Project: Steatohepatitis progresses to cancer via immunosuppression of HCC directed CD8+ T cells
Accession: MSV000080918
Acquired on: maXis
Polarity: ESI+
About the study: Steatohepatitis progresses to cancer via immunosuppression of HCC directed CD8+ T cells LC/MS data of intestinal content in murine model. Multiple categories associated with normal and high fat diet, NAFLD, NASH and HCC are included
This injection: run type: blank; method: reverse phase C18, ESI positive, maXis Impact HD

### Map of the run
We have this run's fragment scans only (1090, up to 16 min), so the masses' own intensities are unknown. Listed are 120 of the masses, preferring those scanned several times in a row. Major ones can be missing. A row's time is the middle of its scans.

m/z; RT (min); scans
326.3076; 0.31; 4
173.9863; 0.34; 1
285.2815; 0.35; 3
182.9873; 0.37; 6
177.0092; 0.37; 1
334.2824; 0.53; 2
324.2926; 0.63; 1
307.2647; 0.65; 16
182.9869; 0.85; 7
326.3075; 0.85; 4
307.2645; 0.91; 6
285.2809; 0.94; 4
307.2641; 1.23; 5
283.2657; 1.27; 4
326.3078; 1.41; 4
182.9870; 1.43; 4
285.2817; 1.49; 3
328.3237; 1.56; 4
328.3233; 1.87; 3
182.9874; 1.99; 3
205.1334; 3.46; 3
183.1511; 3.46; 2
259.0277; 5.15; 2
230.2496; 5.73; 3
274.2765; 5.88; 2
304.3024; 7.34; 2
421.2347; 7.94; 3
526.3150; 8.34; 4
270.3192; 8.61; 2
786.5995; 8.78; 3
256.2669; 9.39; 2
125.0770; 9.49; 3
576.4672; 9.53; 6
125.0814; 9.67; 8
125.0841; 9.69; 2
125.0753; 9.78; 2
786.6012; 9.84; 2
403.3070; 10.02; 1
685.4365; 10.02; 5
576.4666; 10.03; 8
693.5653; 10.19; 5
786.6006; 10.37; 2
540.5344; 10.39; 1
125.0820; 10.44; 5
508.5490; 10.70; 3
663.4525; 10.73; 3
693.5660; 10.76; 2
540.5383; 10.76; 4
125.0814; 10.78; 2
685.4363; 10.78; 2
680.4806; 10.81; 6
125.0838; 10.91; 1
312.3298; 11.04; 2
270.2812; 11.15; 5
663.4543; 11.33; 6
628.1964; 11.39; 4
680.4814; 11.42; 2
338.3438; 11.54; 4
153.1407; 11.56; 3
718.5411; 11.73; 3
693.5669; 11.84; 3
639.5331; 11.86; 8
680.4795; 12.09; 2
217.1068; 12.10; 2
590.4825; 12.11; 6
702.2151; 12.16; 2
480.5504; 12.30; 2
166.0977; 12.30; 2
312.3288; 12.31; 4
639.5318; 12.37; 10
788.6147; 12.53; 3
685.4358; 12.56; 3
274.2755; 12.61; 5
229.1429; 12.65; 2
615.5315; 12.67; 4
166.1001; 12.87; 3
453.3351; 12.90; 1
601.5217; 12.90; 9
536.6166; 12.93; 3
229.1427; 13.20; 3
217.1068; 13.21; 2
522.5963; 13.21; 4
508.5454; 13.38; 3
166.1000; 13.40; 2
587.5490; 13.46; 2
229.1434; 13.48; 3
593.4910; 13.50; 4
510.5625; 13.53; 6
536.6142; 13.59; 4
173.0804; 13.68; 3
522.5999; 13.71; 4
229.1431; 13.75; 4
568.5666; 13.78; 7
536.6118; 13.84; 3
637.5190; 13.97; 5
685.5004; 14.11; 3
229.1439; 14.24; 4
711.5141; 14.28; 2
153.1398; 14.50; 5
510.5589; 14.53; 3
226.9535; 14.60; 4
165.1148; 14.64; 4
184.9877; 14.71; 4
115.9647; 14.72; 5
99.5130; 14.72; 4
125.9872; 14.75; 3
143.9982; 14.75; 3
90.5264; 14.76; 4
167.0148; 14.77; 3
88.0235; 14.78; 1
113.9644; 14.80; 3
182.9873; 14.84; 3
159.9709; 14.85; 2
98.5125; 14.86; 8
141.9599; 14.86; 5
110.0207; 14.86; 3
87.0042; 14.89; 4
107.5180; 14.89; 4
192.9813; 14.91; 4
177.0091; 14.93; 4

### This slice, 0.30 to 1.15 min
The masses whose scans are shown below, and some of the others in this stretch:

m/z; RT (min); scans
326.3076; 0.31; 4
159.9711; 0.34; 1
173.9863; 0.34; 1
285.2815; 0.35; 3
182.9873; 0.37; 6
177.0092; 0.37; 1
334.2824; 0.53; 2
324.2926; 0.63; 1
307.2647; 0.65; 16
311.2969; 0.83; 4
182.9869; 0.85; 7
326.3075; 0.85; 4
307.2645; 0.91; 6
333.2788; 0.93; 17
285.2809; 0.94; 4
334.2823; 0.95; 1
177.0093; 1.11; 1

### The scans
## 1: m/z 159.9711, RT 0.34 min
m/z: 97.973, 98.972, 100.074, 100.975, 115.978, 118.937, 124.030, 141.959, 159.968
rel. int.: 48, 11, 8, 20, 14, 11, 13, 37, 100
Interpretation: Reads as inorganic or metal-containing ion. (p = 0.80)

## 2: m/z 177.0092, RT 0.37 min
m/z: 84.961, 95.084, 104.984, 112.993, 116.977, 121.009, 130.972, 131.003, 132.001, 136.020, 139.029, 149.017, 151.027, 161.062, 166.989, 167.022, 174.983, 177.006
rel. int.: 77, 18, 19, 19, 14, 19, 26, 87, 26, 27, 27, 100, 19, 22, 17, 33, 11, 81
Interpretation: Precursor loses CH2O2 to 131.003, CH2O2 + H2O to 112.993.

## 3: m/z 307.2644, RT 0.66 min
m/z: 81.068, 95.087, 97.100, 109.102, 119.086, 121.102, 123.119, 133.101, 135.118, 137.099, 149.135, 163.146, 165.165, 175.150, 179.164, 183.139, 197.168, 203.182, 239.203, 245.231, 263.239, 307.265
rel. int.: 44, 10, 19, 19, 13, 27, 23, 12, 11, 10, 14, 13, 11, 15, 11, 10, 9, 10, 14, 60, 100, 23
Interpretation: Best ion formula, uncertain: C20H35O2+. (p = 0.87).
Peak assignments: 95.087: C7H11+ | 97.100: C7H13+ | 109.102: C8H13+ | 119.086: C9H11+ | 121.102: C9H13+ | 133.101: C10H13+ | 135.118: C10H15+ | 163.146: C12H19+ | 165.165: C12H21+ | 175.150: C13H19+ | 183.139: C11H19O2+ | 203.182: C15H23+ | 263.239: C18H31O+ (C2H4O lost) | 307.265: C20H35O2+ precursor

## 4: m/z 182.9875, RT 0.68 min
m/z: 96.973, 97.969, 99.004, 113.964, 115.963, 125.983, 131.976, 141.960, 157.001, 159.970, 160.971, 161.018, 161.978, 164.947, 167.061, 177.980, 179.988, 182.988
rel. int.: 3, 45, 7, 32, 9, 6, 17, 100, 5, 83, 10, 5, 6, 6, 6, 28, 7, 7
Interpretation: Reads as inorganic or metal-containing ion. (p = 0.80)

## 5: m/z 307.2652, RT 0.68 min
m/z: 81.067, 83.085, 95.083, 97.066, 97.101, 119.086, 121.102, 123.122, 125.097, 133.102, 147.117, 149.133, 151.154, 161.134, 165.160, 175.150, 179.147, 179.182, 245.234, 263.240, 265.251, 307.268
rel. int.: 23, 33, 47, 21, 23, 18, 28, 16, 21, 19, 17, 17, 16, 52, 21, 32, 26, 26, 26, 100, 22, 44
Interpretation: Best ion formula, uncertain: C20H35O2+. (p = 0.85).
Peak assignments: 83.085: C6H11+ | 97.066: C6H9O+ | 97.101: C7H13+ | 119.086: C9H11+ | 121.102: C9H13+ | 125.097: C8H13O+ | 133.102: C10H13+ | 147.117: C11H15+ | 149.133: C11H17+ | 161.134: C12H17+ | 175.150: C13H19+ | 263.240: C18H31O+ (C2H4O lost) | 265.251: C18H33O+ (C2H2O lost)

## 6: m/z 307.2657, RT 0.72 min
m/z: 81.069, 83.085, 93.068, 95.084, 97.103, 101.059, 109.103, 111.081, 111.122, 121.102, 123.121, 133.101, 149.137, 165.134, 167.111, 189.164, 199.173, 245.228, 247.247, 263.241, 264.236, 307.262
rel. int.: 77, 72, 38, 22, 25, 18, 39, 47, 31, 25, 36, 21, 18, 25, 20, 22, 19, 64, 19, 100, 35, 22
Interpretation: Best ion formula, uncertain: C20H35O2+. (p = 0.57).
Peak assignments: 81.069: C6H9+ | 83.085: C6H11+ | 93.068: C7H9+ | 95.084: C7H11+ | 97.103: C7H13+ | 101.059: C5H9O2+ | 109.103: C8H13+ | 111.081: C7H11O+ | 121.102: C9H13+ | 133.101: C10H13+ | 189.164: C14H21+ | 245.228: C18H29+ (C2H6O2 lost) | 307.262: C20H35O2+ precursor

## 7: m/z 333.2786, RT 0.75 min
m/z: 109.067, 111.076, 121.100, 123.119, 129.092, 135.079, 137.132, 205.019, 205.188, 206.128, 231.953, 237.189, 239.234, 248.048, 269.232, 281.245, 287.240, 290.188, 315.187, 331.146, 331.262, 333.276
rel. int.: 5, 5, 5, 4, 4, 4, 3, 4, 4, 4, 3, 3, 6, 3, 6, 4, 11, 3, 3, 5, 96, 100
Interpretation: Best ion formula, uncertain: C20H38NaO2+. This ion alone may not settle the call.

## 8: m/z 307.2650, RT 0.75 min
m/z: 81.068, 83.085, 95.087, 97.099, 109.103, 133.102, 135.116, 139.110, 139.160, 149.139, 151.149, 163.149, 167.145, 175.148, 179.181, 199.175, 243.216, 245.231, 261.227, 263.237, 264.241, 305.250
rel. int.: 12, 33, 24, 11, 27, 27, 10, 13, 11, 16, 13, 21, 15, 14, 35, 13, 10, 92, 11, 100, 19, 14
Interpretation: Best ion formula, uncertain: C20H35O2+. (p = 0.81).
Peak assignments: 83.085: C6H11+ | 95.087: C7H11+ | 97.099: C7H13+ | 109.103: C8H13+ | 133.102: C10H13+ | 135.116: C10H15+ | 139.110: C9H15O+ | 151.149: C11H19+ | 163.149: C12H19+ | 175.148: C13H19+ | 179.181: C13H23+ | 263.237: C18H31O+ (C2H4O lost)

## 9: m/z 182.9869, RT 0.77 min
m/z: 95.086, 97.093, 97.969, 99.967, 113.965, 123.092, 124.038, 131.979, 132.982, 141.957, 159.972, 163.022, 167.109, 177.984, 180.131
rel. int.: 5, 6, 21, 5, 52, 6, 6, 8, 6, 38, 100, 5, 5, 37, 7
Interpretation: Reads as inorganic or metal-containing ion. (p = 0.80)

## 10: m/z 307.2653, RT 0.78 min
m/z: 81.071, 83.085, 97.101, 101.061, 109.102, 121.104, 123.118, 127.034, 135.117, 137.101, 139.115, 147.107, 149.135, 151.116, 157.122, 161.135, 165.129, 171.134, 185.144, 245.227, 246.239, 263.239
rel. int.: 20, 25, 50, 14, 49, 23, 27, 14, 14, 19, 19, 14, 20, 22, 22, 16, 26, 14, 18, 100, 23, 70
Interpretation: Best ion formula, uncertain: C20H35O2+. (p = 0.85).
Peak assignments: 81.071: C6H9+ | 83.085: C6H11+ | 97.101: C7H13+ | 101.061: C5H9O2+ | 109.102: C8H13+ | 123.118: C9H15+ | 135.117: C10H15+ | 157.122: C9H17O2+ | 165.129: C11H17O+ | 245.227: C18H29+ (C2H6O2 lost) | 263.239: C18H31O+ (C2H4O lost)

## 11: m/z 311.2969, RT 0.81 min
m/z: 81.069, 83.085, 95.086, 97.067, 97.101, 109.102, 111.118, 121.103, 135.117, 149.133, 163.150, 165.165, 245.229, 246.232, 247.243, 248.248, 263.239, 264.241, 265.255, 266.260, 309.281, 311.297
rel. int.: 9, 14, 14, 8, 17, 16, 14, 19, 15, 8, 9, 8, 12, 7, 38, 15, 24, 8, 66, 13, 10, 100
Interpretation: Likely the lipid FA 18:1 ethyl ester (C20H38O2, [M+H]+). A better scan would help confirm this. (p = 0.86).
Peak assignments: 81.069: C6H9+ | 83.085: C6H11+ | 95.086: C7H11+ | 97.101: C7H13+ | 109.102: C8H13+ | 111.118: C8H15+ | 135.117: C10H15+ | 149.133: C11H17+ | 165.165: C12H21+ | 247.243: C18H31+ | 263.239: C18H31O+ | 265.255: C18H33O+ (C2H6O lost) | 311.297: C20H39O2+ precursor

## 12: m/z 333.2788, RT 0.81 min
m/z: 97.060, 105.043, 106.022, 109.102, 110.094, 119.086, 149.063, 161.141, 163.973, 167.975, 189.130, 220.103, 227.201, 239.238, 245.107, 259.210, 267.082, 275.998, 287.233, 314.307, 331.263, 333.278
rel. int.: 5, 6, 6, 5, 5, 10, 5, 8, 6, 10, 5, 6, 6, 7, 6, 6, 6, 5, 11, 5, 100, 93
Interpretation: Composition C20H38NaO2+; not identified further. This ion alone may not settle the call.

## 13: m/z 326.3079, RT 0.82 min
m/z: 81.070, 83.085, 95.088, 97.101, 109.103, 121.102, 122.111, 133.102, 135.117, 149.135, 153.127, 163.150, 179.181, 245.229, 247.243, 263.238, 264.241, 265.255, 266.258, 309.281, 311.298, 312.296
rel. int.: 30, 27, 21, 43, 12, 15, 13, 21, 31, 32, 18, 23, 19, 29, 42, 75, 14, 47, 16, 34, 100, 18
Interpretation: Composition C20H40NO2+; not identified further. (p = 0.95).
Peak assignments: 81.070: C6H9+ | 83.085: C6H11+ | 97.101: C7H13+ | 109.103: C8H13+ | 121.102: C9H13+ | 133.102: C10H13+ | 135.117: C10H15+ | 153.127: C10H17O+ | 163.150: C12H19+ | 245.229: C18H29+ | 247.243: C18H31+ | 263.238: C18H31O+ | 265.255: C18H33O+ (C2H7NO lost) | 309.281: C20H37O2+ (NH3 lost)

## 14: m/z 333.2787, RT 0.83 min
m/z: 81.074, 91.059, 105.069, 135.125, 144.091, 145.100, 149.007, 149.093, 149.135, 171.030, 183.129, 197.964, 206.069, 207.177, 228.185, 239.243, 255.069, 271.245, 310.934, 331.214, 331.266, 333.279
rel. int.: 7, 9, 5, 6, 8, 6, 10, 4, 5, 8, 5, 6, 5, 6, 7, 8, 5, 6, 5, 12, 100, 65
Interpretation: Composition C20H38NaO2+; not identified further. This ion alone may not settle the call.

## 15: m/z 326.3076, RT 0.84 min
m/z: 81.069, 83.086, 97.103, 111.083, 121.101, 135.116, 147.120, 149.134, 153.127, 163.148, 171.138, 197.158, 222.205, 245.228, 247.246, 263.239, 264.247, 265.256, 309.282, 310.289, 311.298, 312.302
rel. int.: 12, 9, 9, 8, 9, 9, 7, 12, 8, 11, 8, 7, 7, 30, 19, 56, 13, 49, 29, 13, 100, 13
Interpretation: Composition C20H40NO2+; not identified further. Much of the strong signal is not assigned to this ion.

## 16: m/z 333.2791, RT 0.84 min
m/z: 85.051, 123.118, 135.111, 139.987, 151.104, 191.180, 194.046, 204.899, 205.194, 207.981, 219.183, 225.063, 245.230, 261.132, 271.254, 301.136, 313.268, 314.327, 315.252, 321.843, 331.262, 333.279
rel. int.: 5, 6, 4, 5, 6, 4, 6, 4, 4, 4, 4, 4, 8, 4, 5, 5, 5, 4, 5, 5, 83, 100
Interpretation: Composition C20H38NaO2+; not identified further. This ion alone may not settle the call.

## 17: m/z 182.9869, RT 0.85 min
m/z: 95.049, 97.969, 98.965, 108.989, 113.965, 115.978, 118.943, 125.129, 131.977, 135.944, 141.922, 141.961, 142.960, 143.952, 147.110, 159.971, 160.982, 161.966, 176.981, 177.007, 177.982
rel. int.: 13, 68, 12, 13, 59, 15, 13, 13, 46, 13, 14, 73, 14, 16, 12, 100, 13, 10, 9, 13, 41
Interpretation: Reads as inorganic or metal-containing ion. (p = 0.80)

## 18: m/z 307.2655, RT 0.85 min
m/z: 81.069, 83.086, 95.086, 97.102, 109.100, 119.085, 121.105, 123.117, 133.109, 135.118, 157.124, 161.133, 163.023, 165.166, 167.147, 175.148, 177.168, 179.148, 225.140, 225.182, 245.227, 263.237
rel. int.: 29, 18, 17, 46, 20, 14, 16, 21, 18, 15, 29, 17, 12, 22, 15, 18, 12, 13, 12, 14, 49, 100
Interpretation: Best ion formula, uncertain: C20H35O2+. (p = 0.74).
Peak assignments: 81.069: C6H9+ | 83.086: C6H11+ | 95.086: C7H11+ | 97.102: C7H13+ | 109.100: C8H13+ | 119.085: C9H11+ | 123.117: C9H15+ | 135.118: C10H15+ | 161.133: C12H17+ | 175.148: C13H19+ | 245.227: C18H29+ (C2H6O2 lost) | 263.237: C18H31O+ (C2H4O lost)

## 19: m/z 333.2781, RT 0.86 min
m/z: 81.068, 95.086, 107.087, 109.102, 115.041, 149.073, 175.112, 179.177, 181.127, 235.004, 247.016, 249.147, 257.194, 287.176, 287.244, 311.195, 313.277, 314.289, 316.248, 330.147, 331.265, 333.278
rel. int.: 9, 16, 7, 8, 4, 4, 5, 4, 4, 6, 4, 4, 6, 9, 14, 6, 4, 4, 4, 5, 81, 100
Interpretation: Composition C20H38NaO2+; not identified further. This ion alone may not settle the call.

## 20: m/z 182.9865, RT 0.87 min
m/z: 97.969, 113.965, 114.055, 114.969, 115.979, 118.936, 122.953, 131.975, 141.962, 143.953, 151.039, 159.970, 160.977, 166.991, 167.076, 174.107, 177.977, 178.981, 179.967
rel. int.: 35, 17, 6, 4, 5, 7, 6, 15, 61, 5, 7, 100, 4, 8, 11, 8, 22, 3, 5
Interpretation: Reads as inorganic or metal-containing ion. (p = 0.80)

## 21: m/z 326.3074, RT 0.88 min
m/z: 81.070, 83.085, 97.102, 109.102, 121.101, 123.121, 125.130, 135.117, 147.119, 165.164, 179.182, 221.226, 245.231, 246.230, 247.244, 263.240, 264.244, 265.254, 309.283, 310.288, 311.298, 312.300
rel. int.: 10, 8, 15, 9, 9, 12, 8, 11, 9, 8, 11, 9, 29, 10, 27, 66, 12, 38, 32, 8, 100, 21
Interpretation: Composition C20H40NO2+; not identified further. Much of the strong signal is not assigned to this ion.

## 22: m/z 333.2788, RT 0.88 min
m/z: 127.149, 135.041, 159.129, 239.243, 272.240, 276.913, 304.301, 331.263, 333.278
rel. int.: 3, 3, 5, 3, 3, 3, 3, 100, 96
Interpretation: Composition C20H38NaO2+; not identified further. This ion alone may not settle the call.

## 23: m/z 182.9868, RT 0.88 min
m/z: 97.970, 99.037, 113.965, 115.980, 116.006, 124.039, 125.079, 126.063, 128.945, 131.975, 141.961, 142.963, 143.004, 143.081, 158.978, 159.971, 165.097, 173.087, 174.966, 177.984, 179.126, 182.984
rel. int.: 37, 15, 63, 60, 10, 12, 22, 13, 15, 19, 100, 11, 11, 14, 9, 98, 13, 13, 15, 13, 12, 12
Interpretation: Reads as inorganic or metal-containing ion. (p = 0.80)

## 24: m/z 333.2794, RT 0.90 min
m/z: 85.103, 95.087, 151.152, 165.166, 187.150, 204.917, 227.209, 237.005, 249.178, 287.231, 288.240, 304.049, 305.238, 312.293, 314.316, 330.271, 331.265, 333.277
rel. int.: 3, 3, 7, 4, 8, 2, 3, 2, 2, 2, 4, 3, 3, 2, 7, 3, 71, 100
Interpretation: Best ion formula, uncertain: C20H38NaO2+. This ion alone may not settle the call.

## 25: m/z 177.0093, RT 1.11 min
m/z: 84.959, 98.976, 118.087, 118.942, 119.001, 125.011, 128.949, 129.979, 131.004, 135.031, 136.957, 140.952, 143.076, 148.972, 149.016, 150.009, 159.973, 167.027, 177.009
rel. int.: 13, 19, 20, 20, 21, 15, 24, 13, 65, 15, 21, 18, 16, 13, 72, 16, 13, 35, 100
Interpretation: Precursor loses CH2O2 to 131.004.

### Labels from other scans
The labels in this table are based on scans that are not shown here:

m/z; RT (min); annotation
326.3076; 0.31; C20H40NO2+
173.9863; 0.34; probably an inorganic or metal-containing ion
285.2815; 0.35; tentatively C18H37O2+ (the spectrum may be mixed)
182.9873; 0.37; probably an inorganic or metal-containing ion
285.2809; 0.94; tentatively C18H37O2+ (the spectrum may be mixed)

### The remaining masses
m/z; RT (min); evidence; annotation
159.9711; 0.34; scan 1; probably an inorganic or metal-containing ion
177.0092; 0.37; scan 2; unlabelled
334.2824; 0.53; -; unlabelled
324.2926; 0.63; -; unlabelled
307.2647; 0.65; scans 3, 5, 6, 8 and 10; tentatively C20H35O2+
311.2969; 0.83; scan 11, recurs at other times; likely FA 18:1 ethyl ester, C20H38O2 [M+H]+ (perhaps background, or a peak's tail)
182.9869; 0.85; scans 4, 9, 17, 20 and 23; probably an inorganic or metal-containing ion
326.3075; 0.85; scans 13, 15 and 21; C20H40NO2+
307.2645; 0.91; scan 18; tentatively C20H35O2+
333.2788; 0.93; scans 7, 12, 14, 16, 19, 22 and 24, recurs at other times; tentatively C20H38NaO2+ (perhaps background, or a peak's tail)
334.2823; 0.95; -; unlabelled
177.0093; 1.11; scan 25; unlabelled